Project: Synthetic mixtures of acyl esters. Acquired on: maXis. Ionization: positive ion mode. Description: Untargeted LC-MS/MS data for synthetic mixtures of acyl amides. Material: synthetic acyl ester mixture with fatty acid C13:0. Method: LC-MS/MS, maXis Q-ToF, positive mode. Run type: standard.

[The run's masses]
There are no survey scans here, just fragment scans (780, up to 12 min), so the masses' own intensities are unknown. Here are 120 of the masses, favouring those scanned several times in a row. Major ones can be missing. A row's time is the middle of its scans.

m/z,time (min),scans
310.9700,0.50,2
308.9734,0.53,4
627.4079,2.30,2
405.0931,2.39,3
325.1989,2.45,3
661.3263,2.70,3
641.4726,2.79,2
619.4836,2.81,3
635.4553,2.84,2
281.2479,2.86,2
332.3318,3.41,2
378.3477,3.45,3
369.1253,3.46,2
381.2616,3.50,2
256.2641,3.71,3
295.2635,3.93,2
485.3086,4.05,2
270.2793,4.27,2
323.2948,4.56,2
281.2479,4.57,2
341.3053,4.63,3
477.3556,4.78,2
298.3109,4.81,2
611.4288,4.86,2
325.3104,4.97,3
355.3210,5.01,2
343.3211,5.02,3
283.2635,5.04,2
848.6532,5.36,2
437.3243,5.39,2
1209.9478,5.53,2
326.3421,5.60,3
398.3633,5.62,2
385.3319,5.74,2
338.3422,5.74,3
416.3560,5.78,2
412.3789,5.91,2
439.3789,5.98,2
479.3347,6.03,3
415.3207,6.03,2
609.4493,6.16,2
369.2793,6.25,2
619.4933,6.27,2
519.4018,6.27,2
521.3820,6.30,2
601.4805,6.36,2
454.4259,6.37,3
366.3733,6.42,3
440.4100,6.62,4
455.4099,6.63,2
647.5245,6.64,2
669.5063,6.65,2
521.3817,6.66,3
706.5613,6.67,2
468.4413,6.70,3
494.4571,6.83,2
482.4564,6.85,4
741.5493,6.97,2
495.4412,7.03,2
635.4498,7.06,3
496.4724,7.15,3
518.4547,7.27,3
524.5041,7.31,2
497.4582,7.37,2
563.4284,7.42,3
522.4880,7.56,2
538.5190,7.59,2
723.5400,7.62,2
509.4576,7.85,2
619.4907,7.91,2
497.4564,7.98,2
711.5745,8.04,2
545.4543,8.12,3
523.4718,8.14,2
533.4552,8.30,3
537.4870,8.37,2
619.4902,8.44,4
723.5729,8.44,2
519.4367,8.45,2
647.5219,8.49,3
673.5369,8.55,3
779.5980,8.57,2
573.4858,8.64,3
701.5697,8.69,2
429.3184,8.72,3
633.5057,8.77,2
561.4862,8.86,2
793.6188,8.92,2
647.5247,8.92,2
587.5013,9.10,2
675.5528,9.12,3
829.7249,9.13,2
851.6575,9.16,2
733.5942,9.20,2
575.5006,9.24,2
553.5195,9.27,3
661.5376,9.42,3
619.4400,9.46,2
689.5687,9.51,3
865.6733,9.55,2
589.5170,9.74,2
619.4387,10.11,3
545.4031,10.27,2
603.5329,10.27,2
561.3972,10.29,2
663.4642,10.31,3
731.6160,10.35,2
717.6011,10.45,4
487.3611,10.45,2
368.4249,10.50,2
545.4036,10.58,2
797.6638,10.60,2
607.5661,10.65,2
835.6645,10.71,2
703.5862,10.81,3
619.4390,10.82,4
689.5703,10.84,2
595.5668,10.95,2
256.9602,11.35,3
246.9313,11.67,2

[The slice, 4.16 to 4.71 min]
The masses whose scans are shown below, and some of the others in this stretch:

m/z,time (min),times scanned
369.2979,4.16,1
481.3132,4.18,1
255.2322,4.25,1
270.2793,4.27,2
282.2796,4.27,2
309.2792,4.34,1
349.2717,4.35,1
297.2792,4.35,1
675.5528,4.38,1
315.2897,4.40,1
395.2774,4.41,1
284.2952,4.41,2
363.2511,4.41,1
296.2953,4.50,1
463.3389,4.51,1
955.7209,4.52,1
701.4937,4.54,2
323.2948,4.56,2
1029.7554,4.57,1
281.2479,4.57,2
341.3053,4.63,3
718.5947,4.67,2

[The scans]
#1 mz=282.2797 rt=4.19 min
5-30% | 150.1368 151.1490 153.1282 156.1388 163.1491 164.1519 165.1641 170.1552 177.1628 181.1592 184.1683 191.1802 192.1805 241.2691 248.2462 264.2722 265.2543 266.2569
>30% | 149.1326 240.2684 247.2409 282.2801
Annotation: C18H36NO+; most likely C18H35NO as [M+H]+. No structure assigned. A better scan would help confirm this.
Peak assignments:
  282.2801 C18H36NO+ precursor
  247.2409 C18H31+ (H2O + NH3 lost)
  240.2684 C16H34N+ (C2H2O lost)
  181.1592 C12H21O+ (C6H15N lost)
  165.1641 C12H21+ (C6H15NO lost)
  156.1388 C9H18NO+ (C9H18 lost)
  153.1282 C10H17O+ (C8H19N lost)
  151.1490 C11H19+ (C7H17NO lost)
  149.1326 C11H17+

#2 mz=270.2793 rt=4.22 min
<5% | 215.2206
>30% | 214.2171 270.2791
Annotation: Ion formula C17H36NO+; adduct and structure open. A better scan would help confirm this.
Peak assignments:
  270.2791 C17H36NO+ precursor
  214.2171 C13H28NO+ (C4H8 lost)
Structure candidates for C17H35NO [M+H]+, most likely first:
  N-(propan-2-yl)tetradecanamide, CCCCCCCCCCCCCC(=O)NC(C)C 0.18
  Capsi-amide, CC(=O)NCCCCCCCCCCCCC(C)C 0.08
  12-methyl-N-propan-2-yltridecanamide, CC(C)CCCCCCCCCCC(=O)NC(C)C 0.05
  not listed 0.69

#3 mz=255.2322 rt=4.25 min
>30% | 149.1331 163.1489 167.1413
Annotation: C16H31O2+; most likely C16H30O2 as [M+H]+. No structure assigned. Some main peaks are unassigned, so the spectrum may be mixed.

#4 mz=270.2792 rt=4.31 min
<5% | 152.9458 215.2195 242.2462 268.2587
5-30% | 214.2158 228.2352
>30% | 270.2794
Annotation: C17H36NO+; most likely C17H35NO as [M+H]+. No structure assigned.
Peak assignments:
  270.2794 C17H36NO+ precursor
  214.2158 C13H28NO+ (C4H8 lost)

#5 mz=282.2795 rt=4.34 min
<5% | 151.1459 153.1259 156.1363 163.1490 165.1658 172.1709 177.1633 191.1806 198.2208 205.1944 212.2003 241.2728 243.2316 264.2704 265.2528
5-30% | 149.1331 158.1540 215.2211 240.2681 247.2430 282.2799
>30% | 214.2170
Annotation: C18H36NO+; most likely C18H35NO as [M+H]+. No structure assigned.
Peak assignments:
  282.2799 C18H36NO+ precursor
  240.2681 C16H34N+ (C2H2O lost)
  214.2170 C13H28NO+ (C5H8 lost)
  158.1540 C9H20NO+ (C9H16 lost)
  149.1331 C11H17+

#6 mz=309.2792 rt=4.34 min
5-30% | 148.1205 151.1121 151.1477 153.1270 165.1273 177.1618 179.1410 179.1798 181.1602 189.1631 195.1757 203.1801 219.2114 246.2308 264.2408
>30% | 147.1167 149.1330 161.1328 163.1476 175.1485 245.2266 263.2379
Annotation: Tentatively the lipid FA 18:2 ethyl ester (C20H36O2, [M+H]+).
Peak assignments:
  245.2266 C18H29+
  219.2114 C16H27+ (C4H10O2 lost)
  179.1798 C13H23+ (C7H14O2 lost)
  165.1273 C11H17O+ (C9H20O lost)
  163.1476 C12H19+ (C8H18O2 lost)
  161.1328 C12H17+
  153.1270 C10H17O+ (C10H20O lost)
  151.1477 C11H19+ (C9H18O2 lost)
  151.1121 C10H15O+ (C10H22O lost)
  149.1330 C11H17+ (C9H20O2 lost)
  147.1167 C11H15+

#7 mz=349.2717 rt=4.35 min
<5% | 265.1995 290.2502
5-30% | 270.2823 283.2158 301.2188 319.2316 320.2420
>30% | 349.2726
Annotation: Ion formula C20H38NaO3+; adduct and structure open. This ion alone may not settle the call.

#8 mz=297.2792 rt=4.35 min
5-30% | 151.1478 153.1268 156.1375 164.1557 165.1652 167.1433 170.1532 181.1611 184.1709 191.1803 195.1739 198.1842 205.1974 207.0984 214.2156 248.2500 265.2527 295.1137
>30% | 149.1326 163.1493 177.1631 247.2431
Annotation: Ion formula C19H37O2+; adduct and structure open. A better scan would help confirm this.

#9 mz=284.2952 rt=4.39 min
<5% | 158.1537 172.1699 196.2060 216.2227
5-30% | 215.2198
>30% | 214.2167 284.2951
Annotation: Ion formula C18H38NO+; adduct and structure open. Likely class: Fatty Acyls.
Peak assignments:
  284.2951 C18H38NO+ precursor
  214.2167 C13H28NO+ (C5H10 lost)
  158.1537 C9H20NO+ (C9H18 lost)

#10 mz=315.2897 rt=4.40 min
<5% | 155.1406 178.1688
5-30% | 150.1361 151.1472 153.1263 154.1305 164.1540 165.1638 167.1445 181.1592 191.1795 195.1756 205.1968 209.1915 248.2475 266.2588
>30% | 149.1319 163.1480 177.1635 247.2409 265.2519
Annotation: C19H39O3+; most likely C19H38O3 as [M+H]+. No structure assigned. Likely class: Fatty Acyls.
Peak assignments:
  265.2519 C18H33O+
  247.2409 C18H31+
  165.1638 C12H21+
  163.1480 C12H19+
  153.1263 C10H17O+
  151.1472 C11H19+
  149.1319 C11H17+

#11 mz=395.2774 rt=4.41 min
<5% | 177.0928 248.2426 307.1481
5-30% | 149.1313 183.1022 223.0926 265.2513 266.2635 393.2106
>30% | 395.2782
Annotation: Best ion formula, uncertain: C21H40NaO5+. This ion alone may not settle the call.

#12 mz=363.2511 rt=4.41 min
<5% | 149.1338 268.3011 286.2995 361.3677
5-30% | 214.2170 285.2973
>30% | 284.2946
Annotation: Ion formula C20H36NaO4+; adduct and structure open. This ion alone may not settle the call. Some main peaks are unassigned, so the spectrum may be mixed.

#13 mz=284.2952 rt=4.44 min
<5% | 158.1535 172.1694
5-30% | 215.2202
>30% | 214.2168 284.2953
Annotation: C18H38NO+; most likely C18H37NO as [M+H]+. No structure assigned.
Peak assignments:
  284.2953 C18H38NO+ precursor
  214.2168 C13H28NO+ (C5H10 lost)
  158.1535 C9H20NO+ (C9H18 lost)
Structure candidates for C18H37NO [M+H]+, most likely first:
  amylamine-C13:0, CCCCCCCCCCCCC(=O)NCCCCC 0.14
  CCCCCCCCCCCCC(=O)NCC(C)CC (in silico) 0.10
  not listed 0.76

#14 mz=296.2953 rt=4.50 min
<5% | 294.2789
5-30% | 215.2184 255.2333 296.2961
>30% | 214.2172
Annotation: C19H38NO+; most likely C19H37NO as [M+H]+. No structure assigned.
Peak assignments:
  296.2961 C19H38NO+ precursor
  214.2172 C13H28NO+ (C6H10 lost)

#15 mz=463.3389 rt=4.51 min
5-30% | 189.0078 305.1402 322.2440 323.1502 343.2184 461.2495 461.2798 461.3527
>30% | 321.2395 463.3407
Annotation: Best ion formula, uncertain: C26H48NaO5+. A better scan would help confirm this.

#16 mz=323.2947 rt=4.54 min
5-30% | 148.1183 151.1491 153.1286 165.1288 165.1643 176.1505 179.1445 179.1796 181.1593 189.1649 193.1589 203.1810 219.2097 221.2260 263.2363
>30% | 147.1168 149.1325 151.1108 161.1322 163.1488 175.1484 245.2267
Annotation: Tentatively the lipid FA 18:2 ester of isopropanol (C21H38O2, [M+H]+).
Peak assignments:
  263.2363 C18H31O+ (C3H8O lost)
  245.2267 C18H29+
  221.2260 C16H29+ (C5H10O2 lost)
  219.2097 C16H27+ (C5H12O2 lost)
  193.1589 C13H21O+ (C8H18O lost)
  181.1593 C12H21O+ (C9H18O lost)
  179.1796 C13H23+ (C8H16O2 lost)
  175.1484 C13H19+
  165.1643 C12H21+ (C9H18O2 lost)
  163.1488 C12H19+ (C9H20O2 lost)
  161.1322 C12H17+
  151.1108 C10H15O+ (C11H24O lost)
  149.1325 C11H17+ (C10H22O2 lost)
  147.1168 C11H15+

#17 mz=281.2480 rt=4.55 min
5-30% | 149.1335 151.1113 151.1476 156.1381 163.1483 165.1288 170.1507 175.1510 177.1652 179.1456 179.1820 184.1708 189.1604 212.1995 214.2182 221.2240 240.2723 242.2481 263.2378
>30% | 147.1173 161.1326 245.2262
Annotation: Precursor loses H2O to 263.2378, 2 H2O to 245.2262. Fragments with one fitting formula: 163.1483 C12H19+, 151.1476 C11H19+, 151.1113 C10H15O+.

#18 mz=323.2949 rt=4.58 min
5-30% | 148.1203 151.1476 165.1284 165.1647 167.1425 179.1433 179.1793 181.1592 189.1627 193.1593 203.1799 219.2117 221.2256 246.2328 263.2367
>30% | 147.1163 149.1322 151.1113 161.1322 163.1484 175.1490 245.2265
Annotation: Tentatively the lipid FA 18:2 ester of isopropanol (C21H38O2, [M+H]+).
Peak assignments:
  263.2367 C18H31O+ (C3H8O lost)
  245.2265 C18H29+
  221.2256 C16H29+ (C5H10O2 lost)
  193.1593 C13H21O+ (C8H18O lost)
  181.1592 C12H21O+ (C9H18O lost)
  179.1793 C13H23+ (C8H16O2 lost)
  179.1433 C12H19O+ (C9H20O lost)
  175.1490 C13H19+
  167.1425 C11H19O+ (C10H20O lost)
  163.1484 C12H19+ (C9H20O2 lost)
  161.1322 C12H17+
  151.1476 C11H19+ (C10H20O2 lost)
  151.1113 C10H15O+ (C11H24O lost)
  149.1322 C11H17+ (C10H22O2 lost)
  147.1163 C11H15+

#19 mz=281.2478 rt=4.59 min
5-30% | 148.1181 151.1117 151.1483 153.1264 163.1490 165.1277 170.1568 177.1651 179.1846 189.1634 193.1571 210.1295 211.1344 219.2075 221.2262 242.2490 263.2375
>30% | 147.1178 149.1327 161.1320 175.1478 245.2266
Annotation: Best ion formula, uncertain: C18H33O2+. This ion alone may not settle the call.

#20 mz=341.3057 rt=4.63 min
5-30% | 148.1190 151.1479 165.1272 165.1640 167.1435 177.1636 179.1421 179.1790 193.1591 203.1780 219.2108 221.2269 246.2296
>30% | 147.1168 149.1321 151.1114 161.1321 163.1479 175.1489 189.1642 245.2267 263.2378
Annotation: C21H41O3+; most likely C21H40O3 as [M+H]+. No structure assigned. Likely class: Fatty Acyls.
Peak assignments:
  245.2267 C18H29+
  221.2269 C16H29+ (C5H12O3 lost)
  179.1790 C13H23+ (C8H18O3 lost)
  179.1421 C12H19O+
  177.1636 C13H21+
  175.1489 C13H19+
  167.1435 C11H19O+ (C10H22O2 lost)
  165.1640 C12H21+ (C9H20O3 lost)
  165.1272 C11H17O+
  163.1479 C12H19+
  161.1321 C12H17+
  151.1479 C11H19+ (C10H22O3 lost)
  151.1114 C10H15O+
  149.1321 C11H17+
  147.1168 C11H15+
Structure candidates for C21H40O3 [M+H]+, most likely first:
  12-propan-2-yloxyoctadec-9-enoic acid, CCCCCCC(CC=CCCCCCCCC(=O)O)OC(C)C 0.10
  not listed 0.90

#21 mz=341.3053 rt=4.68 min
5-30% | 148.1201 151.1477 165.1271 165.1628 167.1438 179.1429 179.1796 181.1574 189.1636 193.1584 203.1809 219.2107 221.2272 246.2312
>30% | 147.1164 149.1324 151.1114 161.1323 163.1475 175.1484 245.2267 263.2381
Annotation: C21H41O3+; most likely C21H40O3 as [M+H]+. No structure assigned. Likely class: Fatty Acyls.
Peak assignments:
  245.2267 C18H29+
  221.2272 C16H29+ (C5H12O3 lost)
  179.1796 C13H23+ (C8H18O3 lost)
  179.1429 C12H19O+
  175.1484 C13H19+
  167.1438 C11H19O+ (C10H22O2 lost)
  165.1628 C12H21+ (C9H20O3 lost)
  165.1271 C11H17O+
  163.1475 C12H19+
  161.1323 C12H17+
  151.1477 C11H19+ (C10H22O3 lost)
  151.1114 C10H15O+
  149.1324 C11H17+
  147.1164 C11H15+
Structure candidates for C21H40O3 [M+H]+, most likely first:
  12-propan-2-yloxyoctadec-9-enoic acid, CCCCCCC(CC=CCCCCCCCC(=O)O)OC(C)C 0.10
  not listed 0.90

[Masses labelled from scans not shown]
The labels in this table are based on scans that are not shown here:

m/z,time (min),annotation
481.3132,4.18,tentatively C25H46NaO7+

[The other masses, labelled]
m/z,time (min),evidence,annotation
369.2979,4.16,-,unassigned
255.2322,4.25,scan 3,probably C16H30O2 [M+H]+ (the spectrum may be mixed)
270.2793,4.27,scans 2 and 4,probably C17H35NO [M+H]+
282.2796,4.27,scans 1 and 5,probably C18H35NO [M+H]+
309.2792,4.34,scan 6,"tentatively FA 18:2 ethyl ester, C20H36O2 [M+H]+"
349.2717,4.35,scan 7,probably C20H38NaO3+
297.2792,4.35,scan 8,probably C19H37O2+
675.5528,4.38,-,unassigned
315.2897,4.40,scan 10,probably C19H38O3 [M+H]+
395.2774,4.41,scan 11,tentatively C21H40NaO5+
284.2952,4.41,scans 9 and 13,probably C18H37NO [M+H]+
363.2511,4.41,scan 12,probably C20H36NaO4+ (the spectrum may be mixed)
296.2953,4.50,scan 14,probably C19H37NO [M+H]+
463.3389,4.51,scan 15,tentatively C26H48NaO5+
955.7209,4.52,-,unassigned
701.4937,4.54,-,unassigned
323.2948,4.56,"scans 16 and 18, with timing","tentatively FA 18:2 ester of isopropanol, C21H38O2 [M+H]+, though it may just be [M+H-H2O]+ of the molecule that gives 341.3053 (C21H40O3)"
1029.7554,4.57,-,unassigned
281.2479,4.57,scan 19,tentatively C18H33O2+
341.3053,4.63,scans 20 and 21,probably C21H40O3 [M+H]+
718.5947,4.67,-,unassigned